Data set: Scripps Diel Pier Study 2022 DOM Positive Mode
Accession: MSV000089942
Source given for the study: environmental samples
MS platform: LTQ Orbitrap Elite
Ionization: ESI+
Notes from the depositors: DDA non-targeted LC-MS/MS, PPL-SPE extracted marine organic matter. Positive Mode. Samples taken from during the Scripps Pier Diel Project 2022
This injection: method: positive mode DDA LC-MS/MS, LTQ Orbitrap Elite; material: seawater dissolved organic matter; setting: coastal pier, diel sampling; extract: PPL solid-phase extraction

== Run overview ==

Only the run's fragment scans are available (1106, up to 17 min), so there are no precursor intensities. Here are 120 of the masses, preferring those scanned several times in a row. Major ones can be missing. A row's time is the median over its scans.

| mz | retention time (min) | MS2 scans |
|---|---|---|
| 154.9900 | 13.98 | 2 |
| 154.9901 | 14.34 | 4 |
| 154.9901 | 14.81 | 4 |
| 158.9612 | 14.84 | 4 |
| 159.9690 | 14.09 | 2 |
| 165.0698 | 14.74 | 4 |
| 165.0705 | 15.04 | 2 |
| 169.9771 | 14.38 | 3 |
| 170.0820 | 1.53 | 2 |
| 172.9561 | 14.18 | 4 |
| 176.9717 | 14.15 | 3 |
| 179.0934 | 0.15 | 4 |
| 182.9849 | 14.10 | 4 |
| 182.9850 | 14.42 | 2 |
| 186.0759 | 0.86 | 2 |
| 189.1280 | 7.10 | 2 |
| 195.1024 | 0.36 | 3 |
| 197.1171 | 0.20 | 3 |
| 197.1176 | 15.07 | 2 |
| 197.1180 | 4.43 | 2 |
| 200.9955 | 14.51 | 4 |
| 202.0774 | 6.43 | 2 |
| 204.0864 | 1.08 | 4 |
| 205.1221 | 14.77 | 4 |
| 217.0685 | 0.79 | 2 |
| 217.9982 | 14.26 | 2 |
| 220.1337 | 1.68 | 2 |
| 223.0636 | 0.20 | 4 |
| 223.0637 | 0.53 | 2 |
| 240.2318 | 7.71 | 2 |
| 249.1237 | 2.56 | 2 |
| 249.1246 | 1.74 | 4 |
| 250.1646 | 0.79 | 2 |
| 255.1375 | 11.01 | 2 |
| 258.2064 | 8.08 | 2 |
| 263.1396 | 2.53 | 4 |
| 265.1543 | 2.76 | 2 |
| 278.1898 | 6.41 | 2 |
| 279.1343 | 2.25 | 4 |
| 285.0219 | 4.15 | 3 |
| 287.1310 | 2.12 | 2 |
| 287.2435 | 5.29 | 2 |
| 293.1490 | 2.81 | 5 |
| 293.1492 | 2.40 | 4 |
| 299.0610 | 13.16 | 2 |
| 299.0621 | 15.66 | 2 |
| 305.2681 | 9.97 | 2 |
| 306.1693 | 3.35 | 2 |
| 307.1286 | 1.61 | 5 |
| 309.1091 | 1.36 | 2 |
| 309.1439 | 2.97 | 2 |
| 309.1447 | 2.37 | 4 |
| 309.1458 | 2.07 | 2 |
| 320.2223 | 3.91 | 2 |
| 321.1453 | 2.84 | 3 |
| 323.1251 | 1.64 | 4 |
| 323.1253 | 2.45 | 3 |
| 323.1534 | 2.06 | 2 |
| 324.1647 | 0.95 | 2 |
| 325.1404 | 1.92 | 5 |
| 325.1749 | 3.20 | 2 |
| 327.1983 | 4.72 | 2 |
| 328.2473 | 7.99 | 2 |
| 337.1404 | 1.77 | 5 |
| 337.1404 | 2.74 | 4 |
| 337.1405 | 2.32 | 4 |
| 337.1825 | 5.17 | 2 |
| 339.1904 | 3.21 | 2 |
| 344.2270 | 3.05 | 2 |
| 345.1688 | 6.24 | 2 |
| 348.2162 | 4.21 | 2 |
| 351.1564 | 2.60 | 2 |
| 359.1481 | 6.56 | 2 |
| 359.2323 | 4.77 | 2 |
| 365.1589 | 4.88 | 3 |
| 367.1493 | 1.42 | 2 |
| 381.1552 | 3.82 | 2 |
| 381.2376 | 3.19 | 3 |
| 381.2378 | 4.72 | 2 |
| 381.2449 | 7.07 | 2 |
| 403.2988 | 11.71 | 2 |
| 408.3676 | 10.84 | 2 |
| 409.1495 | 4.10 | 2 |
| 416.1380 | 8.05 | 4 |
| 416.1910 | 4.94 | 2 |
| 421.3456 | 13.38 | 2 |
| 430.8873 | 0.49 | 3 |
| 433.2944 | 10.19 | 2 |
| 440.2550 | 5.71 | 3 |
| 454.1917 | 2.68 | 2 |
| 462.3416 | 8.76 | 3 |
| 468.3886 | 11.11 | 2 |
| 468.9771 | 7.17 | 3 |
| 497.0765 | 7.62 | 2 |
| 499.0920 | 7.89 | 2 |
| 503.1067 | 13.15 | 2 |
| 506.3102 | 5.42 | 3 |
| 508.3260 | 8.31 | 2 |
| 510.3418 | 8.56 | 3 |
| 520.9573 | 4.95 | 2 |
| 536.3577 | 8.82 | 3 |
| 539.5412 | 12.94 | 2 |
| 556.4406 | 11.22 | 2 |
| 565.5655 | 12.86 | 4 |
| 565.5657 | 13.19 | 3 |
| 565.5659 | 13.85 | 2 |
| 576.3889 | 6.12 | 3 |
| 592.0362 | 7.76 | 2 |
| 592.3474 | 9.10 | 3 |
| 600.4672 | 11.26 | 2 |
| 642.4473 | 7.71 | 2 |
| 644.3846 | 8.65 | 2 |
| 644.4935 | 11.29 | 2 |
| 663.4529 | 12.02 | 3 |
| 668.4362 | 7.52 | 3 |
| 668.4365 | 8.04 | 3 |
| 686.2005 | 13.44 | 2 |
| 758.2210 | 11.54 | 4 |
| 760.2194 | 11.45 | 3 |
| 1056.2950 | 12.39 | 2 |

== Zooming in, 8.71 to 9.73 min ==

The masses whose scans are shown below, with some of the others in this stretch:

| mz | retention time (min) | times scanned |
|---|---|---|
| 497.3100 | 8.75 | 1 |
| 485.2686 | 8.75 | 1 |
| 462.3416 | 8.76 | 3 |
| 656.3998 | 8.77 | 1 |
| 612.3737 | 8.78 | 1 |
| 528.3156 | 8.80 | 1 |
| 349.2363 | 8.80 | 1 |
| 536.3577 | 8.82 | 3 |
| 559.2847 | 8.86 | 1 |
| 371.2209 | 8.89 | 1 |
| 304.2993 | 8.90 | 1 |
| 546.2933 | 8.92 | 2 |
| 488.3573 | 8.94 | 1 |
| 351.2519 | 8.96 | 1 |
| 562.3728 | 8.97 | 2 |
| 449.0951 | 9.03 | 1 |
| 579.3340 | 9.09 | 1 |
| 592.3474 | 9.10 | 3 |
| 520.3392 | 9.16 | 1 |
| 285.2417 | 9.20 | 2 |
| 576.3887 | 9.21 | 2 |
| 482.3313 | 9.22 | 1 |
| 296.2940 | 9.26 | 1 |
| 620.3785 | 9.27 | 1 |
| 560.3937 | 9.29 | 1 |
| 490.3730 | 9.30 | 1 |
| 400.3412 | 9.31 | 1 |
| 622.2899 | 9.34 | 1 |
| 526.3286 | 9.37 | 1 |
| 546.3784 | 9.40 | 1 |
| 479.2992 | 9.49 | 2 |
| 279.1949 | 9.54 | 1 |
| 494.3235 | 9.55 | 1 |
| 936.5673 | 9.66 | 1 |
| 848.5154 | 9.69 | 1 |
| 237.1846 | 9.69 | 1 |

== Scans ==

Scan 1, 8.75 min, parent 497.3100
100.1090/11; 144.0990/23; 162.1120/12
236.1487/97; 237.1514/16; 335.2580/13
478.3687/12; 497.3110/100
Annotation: Ion formula C27H45O8+; adduct and structure open. This scan alone may not settle the call.

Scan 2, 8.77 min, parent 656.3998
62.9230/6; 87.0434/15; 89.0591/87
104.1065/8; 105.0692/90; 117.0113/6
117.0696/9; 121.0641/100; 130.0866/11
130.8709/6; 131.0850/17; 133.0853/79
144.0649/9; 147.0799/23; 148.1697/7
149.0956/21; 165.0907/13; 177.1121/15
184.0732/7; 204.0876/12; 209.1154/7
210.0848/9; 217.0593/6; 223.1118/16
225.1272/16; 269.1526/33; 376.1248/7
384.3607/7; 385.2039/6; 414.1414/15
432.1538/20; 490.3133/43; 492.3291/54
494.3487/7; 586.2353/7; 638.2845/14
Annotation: Ion formula C34H58NO11+; adduct and structure open. This scan alone may not settle the call.
Assigned peaks: m/z 87.0434 C4H7O2+; m/z 89.0591 C4H9O2+; m/z 105.0692 C8H9+; m/z 117.0696 C9H9+; m/z 121.0641 C8H9O+; m/z 131.0850 C10H11+; m/z 133.0853 C6H13O3+; m/z 147.0799 C10H11O+; m/z 149.0956 C10H13O+; m/z 165.0907 C10H13O2+; m/z 177.1121 C8H17O4+; m/z 209.1154 C12H17O3+; m/z 225.1272 C16H17O+; m/z 269.1526 C18H21O2+; m/z 384.3607 C27H46N+; m/z 385.2039 C16H33O10+; m/z 490.3133 C28H44NO6+; m/z 492.3291 C28H46NO6+

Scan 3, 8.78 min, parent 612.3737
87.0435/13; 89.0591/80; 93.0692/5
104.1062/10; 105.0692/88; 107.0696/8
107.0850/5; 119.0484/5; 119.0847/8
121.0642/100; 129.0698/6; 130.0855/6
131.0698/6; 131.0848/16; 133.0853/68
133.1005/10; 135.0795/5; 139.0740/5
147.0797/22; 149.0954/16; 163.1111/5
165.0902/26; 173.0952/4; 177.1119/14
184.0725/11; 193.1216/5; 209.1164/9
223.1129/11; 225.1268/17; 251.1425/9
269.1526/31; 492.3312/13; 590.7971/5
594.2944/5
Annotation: C32H54NO10+; most likely C32H50O10 as [M+NH4]+. No structure assigned.
Assigned peaks: m/z 87.0435 C4H7O2+; m/z 89.0591 C4H9O2+; m/z 93.0692 C7H9+; m/z 105.0692 C8H9+; m/z 107.0696 C4H11O3+; m/z 107.0850 C8H11+; m/z 119.0484 C8H7O+; m/z 119.0847 C9H11+; m/z 121.0642 C8H9O+; m/z 129.0698 C10H9+; m/z 131.0698 C6H11O3+; m/z 131.0848 C10H11+; m/z 133.0853 C6H13O3+; m/z 133.1005 C10H13+; m/z 135.0795 C9H11O+; m/z 139.0740 C8H11O2+; m/z 147.0797 C10H11O+; m/z 149.0954 C10H13O+; m/z 163.1111 C11H15O+; m/z 165.0902 C10H13O2+; m/z 173.0952 C12H13O+; m/z 177.1119 C8H17O4+; m/z 193.1216 C12H17O2+; m/z 209.1164 C12H17O3+; m/z 225.1268 C16H17O+; m/z 251.1425 C18H19O+; m/z 269.1526 C18H21O2+; m/z 492.3312 C28H46NO6+
Candidates for C32H50O10 [M+NH4]+, with the chance of each: CC(c1ccccc1)c1ccc(OCCOCCOCCOCCOCCOCCOCCOCCOCCO)cc1 (in silico) (0.09); OCCOCCOCCOCCOCCOCCOCCOCCOCCOc1ccccc1CCc1ccccc1 (in silico) (0.03); something else (0.88)

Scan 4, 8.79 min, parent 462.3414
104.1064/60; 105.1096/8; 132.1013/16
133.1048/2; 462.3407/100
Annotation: Likely LDGCC 14:0, CCCCCCCCCCCCCC(=O)OCC(O)COC(OCC[N+](C)(C)C)C(=O)[O-] or a close isomer (C24H47NO7, [M+H]+). This scan alone may not settle the call.
Assigned peaks: m/z 104.1064 C5H14NO+; m/z 132.1013 C6H14NO2+; m/z 462.3407 C24H48NO7+ precursor
Candidates for C24H47NO7 [M+H]+, with the chance of each: LDGCC 14:0, CCCCCCCCCCCCCC(=O)OCC(O)COC(OCC[N+](C)(C)C)C(=O)[O-] (0.13); something else (0.87)

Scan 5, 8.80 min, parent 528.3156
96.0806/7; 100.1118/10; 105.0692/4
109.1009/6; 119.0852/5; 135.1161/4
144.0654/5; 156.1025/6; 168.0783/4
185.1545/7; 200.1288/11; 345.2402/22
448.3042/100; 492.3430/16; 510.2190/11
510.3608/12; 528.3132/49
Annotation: By mass alone: 144.0654 C6H10NO3+, 119.0852 C9H11+, 109.1009 C8H13+, 100.1118 C6H14N+, 96.0806 C6H10N+. Ranked ion formulas (unconfirmed): C27H46NO9+ 0.44. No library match.

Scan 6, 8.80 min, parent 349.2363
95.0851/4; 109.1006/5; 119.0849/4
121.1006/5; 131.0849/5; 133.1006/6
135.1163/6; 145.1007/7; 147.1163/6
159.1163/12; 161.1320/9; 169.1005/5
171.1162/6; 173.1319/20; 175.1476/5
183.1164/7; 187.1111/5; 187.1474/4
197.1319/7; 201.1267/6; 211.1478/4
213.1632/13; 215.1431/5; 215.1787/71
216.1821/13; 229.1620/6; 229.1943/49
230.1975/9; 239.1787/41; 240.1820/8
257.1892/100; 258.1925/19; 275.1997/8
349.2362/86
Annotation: C21H33O4+; most likely C21H32O4 as [M+H]+. No structure assigned.
Assigned peaks: m/z 95.0851 C7H11+; m/z 109.1006 C8H13+; m/z 119.0849 C9H11+; m/z 121.1006 C9H13+; m/z 131.0849 C10H11+; m/z 133.1006 C10H13+; m/z 135.1163 C10H15+; m/z 145.1007 C11H13+; m/z 147.1163 C11H15+; m/z 159.1163 C12H15+; m/z 161.1320 C12H17+; m/z 169.1005 C13H13+; m/z 171.1162 C13H15+; m/z 173.1319 C13H17+; m/z 175.1476 C13H19+; m/z 183.1164 C14H15+; m/z 187.1111 C13H15O+; m/z 187.1474 C14H19+; m/z 201.1267 C14H17O+; m/z 213.1632 C16H21+; m/z 215.1431 C15H19O+; m/z 215.1787 C16H23+; m/z 229.1943 C17H25+; m/z 239.1787 C18H23+; m/z 257.1892 C18H25O+ (loss of C3H8O3); m/z 275.1997 C18H27O2+ (loss of C3H6O2); m/z 349.2362 C21H33O4+ precursor

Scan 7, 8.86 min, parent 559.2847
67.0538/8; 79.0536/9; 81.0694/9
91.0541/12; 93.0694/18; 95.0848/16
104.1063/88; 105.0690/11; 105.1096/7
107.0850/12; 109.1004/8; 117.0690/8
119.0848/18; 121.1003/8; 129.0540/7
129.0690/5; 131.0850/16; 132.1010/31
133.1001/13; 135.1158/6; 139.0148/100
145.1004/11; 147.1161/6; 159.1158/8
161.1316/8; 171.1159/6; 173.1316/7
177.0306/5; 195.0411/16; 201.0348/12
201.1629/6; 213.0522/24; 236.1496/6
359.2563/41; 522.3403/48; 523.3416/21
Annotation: Ion formula probably C28H48O7PS+.
Assigned peaks: m/z 67.0538 C5H7+; m/z 79.0536 C6H7+; m/z 81.0694 C6H9+; m/z 91.0541 C7H7+; m/z 93.0694 C7H9+; m/z 95.0848 C7H11+; m/z 105.0690 C8H9+; m/z 107.0850 C8H11+; m/z 109.1004 C8H13+; m/z 117.0690 C9H9+; m/z 119.0848 C9H11+; m/z 121.1003 C9H13+; m/z 129.0540 C6H9O3+; m/z 129.0690 C10H9+; m/z 131.0850 C10H11+; m/z 133.1001 C10H13+; m/z 135.1158 C10H15+; m/z 139.0148 C3H8O4P+; m/z 145.1004 C11H13+; m/z 147.1161 C11H15+; m/z 159.1158 C12H15+; m/z 161.1316 C12H17+; m/z 171.1159 C13H15+; m/z 173.1316 C13H17+; m/z 177.0306 C6H10O4P+; m/z 195.0411 C6H12O5P+; m/z 201.1629 C15H21+; m/z 213.0522 C6H14O6P+; m/z 359.2563 C23H35O3+

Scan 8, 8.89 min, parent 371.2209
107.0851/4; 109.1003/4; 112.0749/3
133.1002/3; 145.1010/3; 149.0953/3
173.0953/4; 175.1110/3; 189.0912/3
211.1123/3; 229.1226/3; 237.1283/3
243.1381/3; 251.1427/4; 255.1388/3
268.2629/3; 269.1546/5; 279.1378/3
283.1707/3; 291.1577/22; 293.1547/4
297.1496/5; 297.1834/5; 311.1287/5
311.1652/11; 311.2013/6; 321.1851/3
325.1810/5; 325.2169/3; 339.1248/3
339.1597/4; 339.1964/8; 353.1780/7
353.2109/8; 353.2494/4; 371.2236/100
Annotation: By mass alone: 149.0953 C10H13O+, 145.1010 C11H13+, 133.1002 C10H13+, 112.0749 C6H10NO+, 109.1003 C8H13+, 107.0851 C8H11+. No confident formula. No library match.

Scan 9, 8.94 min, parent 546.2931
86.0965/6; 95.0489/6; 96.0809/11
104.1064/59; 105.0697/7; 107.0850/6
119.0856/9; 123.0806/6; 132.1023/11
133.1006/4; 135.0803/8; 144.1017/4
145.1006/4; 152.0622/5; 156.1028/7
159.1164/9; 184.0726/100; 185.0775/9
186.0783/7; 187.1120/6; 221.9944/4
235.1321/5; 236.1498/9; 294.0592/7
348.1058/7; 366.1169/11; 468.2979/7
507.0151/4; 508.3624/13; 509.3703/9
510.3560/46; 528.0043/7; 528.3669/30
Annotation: By mass alone: 159.1164 C12H15+, 135.0803 C9H11O+, 107.0850 C8H11+, 105.0697 C8H9+, 104.1064 C5H14NO+, 96.0809 C6H10N+, 95.0489 C6H7O+, 86.0965 C5H12N+. Possible markers: 104.1064 (choline). No confident formula. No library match.

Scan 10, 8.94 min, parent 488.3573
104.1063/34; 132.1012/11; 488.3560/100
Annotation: Likely CCCCCCC=CCCCCCCCC(=O)OCC(O)COC(OCC[N+](C)(C)C)C(=O)[O-] or a close isomer (C26H49NO7, [M+H]+).
Assigned peaks: m/z 104.1063 C5H14NO+; m/z 132.1012 C6H14NO2+; m/z 488.3560 C26H50NO7+ precursor

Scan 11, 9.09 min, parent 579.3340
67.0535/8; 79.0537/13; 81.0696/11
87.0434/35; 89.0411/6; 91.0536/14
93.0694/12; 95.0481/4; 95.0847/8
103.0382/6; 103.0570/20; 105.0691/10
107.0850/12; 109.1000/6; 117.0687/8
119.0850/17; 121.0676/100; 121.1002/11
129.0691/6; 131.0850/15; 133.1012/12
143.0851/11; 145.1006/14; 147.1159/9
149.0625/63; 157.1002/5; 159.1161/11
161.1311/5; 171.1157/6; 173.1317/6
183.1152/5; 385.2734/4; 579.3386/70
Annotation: Ranked ion formulas (unconfirmed): C32H51O7S+ 0.83. Assuming C32H51O7S+: peaks explained: 183.1152 C14H15+, 173.1317 C13H17+, 171.1157 C13H15+, 161.1311 C12H17+, 159.1161 C12H15+, 157.1002 C12H13+, 149.0625 C6H13O2S+, 147.1159 C11H15+, 145.1006 C11H13+, 143.0851 C11H11+, 133.1012 C10H13+, 131.0850 C10H11+, 129.0691 C10H9+, 121.1002 C9H13+, 121.0676 C5H13OS+, 119.0850 C9H11+, 117.0687 C9H9+, 109.1000 C8H13+, 107.0850 C8H11+, 105.0691 C8H9+, 103.0570 C5H11S+, 103.0382 C4H7O3+, 95.0847 C7H11+, 95.0481 C6H7O+, 93.0694 C7H9+, 91.0536 C7H7+, 89.0411 C4H9S+, 87.0434 C4H7O2+, 81.0696 C6H9+, 79.0537 C6H7+, 67.0535 C5H7+. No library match.

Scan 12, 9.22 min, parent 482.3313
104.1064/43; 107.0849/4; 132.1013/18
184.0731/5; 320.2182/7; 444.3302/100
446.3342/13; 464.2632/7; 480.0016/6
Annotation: By mass alone: 132.1013 C6H14NO2+, 104.1064 C5H14NO+. Possible markers: 104.1064 (choline). No confident formula. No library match.

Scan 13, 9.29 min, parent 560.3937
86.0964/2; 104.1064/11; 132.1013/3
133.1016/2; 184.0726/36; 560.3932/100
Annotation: By mass alone: 132.1013 C6H14NO2+, 104.1064 C5H14NO+. Possible markers: 104.1064 (choline). No confident formula. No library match.

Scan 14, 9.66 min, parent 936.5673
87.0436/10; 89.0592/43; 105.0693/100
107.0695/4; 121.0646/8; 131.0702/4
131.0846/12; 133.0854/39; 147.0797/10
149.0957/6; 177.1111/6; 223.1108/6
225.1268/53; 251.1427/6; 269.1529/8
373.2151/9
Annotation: Ion formula probably C50H82NO15+.
Assigned peaks: m/z 87.0436 C4H7O2+; m/z 89.0592 C4H9O2+; m/z 105.0693 C8H9+; m/z 107.0695 C4H11O3+; m/z 121.0646 C8H9O+; m/z 131.0702 C6H11O3+; m/z 131.0846 C10H11+; m/z 133.0854 C6H13O3+; m/z 147.0797 C10H11O+; m/z 149.0957 C10H13O+; m/z 177.1111 C8H17O4+; m/z 223.1108 C16H15O+; m/z 225.1268 C16H17O+; m/z 251.1427 C18H19O+; m/z 269.1529 C18H21O2+; m/z 373.2151 C26H29O2+

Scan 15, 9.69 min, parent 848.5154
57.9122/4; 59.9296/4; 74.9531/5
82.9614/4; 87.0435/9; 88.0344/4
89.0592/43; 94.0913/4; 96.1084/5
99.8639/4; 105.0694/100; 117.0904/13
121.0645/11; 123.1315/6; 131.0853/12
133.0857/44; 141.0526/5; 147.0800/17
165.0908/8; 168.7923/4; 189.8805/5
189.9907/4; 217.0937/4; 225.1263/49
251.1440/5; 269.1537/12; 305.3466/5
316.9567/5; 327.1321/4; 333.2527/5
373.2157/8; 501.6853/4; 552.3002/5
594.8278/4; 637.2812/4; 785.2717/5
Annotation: Ion formula probably C46H74NO13+.
Assigned peaks: m/z 87.0435 C4H7O2+; m/z 105.0694 C8H9+; m/z 117.0904 C6H13O2+; m/z 121.0645 C8H9O+; m/z 131.0853 C10H11+; m/z 147.0800 C10H11O+; m/z 165.0908 C10H13O2+; m/z 225.1263 C16H17O+; m/z 373.2157 C26H29O2+; m/z 552.3002 C25H46NO12+; m/z 637.2812 C32H45O13+
Candidates for C46H70O13 [M+NH4]+, with the chance of each: CC(OCCOCCOCCOCCOCCOCCOCCOCCOCCOCCOCCOCCOc1ccc(C(C)c2ccccc2)cc1)c1ccccc1 (in silico) (0.11); something else (0.89)

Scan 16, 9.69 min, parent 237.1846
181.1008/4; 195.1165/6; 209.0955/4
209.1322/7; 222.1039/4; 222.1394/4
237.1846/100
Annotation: Ion formula probably C15H25O2+. The call may need more than this one scan.

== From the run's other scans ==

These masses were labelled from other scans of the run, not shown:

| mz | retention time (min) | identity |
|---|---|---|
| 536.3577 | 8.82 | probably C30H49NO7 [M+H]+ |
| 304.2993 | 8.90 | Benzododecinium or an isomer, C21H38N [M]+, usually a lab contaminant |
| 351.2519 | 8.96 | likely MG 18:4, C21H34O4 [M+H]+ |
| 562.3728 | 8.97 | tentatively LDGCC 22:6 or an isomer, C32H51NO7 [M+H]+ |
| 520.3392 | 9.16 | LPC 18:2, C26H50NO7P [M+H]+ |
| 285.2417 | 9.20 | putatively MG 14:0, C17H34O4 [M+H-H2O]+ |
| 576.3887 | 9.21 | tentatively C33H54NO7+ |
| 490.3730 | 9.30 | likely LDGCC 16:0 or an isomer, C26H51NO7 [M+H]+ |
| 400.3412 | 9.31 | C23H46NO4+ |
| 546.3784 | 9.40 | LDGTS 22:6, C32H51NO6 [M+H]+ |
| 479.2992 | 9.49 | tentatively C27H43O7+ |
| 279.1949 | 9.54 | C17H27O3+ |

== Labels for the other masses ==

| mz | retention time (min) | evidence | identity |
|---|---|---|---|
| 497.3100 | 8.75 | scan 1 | probably C27H45O8+ |
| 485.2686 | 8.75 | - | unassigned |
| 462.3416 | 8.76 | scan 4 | likely LDGCC 14:0 or an isomer, C24H47NO7 [M+H]+ |
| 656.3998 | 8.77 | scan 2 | probably C34H58NO11+ |
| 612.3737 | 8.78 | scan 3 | probably C32H50O10 [M+NH4]+ |
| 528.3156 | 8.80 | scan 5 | unassigned |
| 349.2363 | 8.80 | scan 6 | probably C21H32O4 [M+H]+ |
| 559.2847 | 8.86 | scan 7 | tentatively C28H48O7PS+ |
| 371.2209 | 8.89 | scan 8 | unassigned |
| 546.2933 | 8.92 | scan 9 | unassigned |
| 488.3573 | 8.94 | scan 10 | likely CCCCCCC=CCCCCCCCC(=O)OCC(O)COC(OCC[N+](C)(C)C)C(=O)[O-] or an isomer, C26H49NO7 [M+H]+ |
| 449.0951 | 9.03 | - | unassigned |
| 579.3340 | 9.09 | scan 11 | unassigned |
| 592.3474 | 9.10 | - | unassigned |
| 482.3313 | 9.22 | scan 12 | unassigned |
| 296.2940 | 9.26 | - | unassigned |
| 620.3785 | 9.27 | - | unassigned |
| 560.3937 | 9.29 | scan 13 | unassigned |
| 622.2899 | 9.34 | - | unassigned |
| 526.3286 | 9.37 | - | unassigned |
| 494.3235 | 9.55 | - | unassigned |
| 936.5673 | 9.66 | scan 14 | tentatively C50H82NO15+ |
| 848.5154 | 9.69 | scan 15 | tentatively C46H74NO13+ |
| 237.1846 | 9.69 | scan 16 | tentatively C15H25O2+ |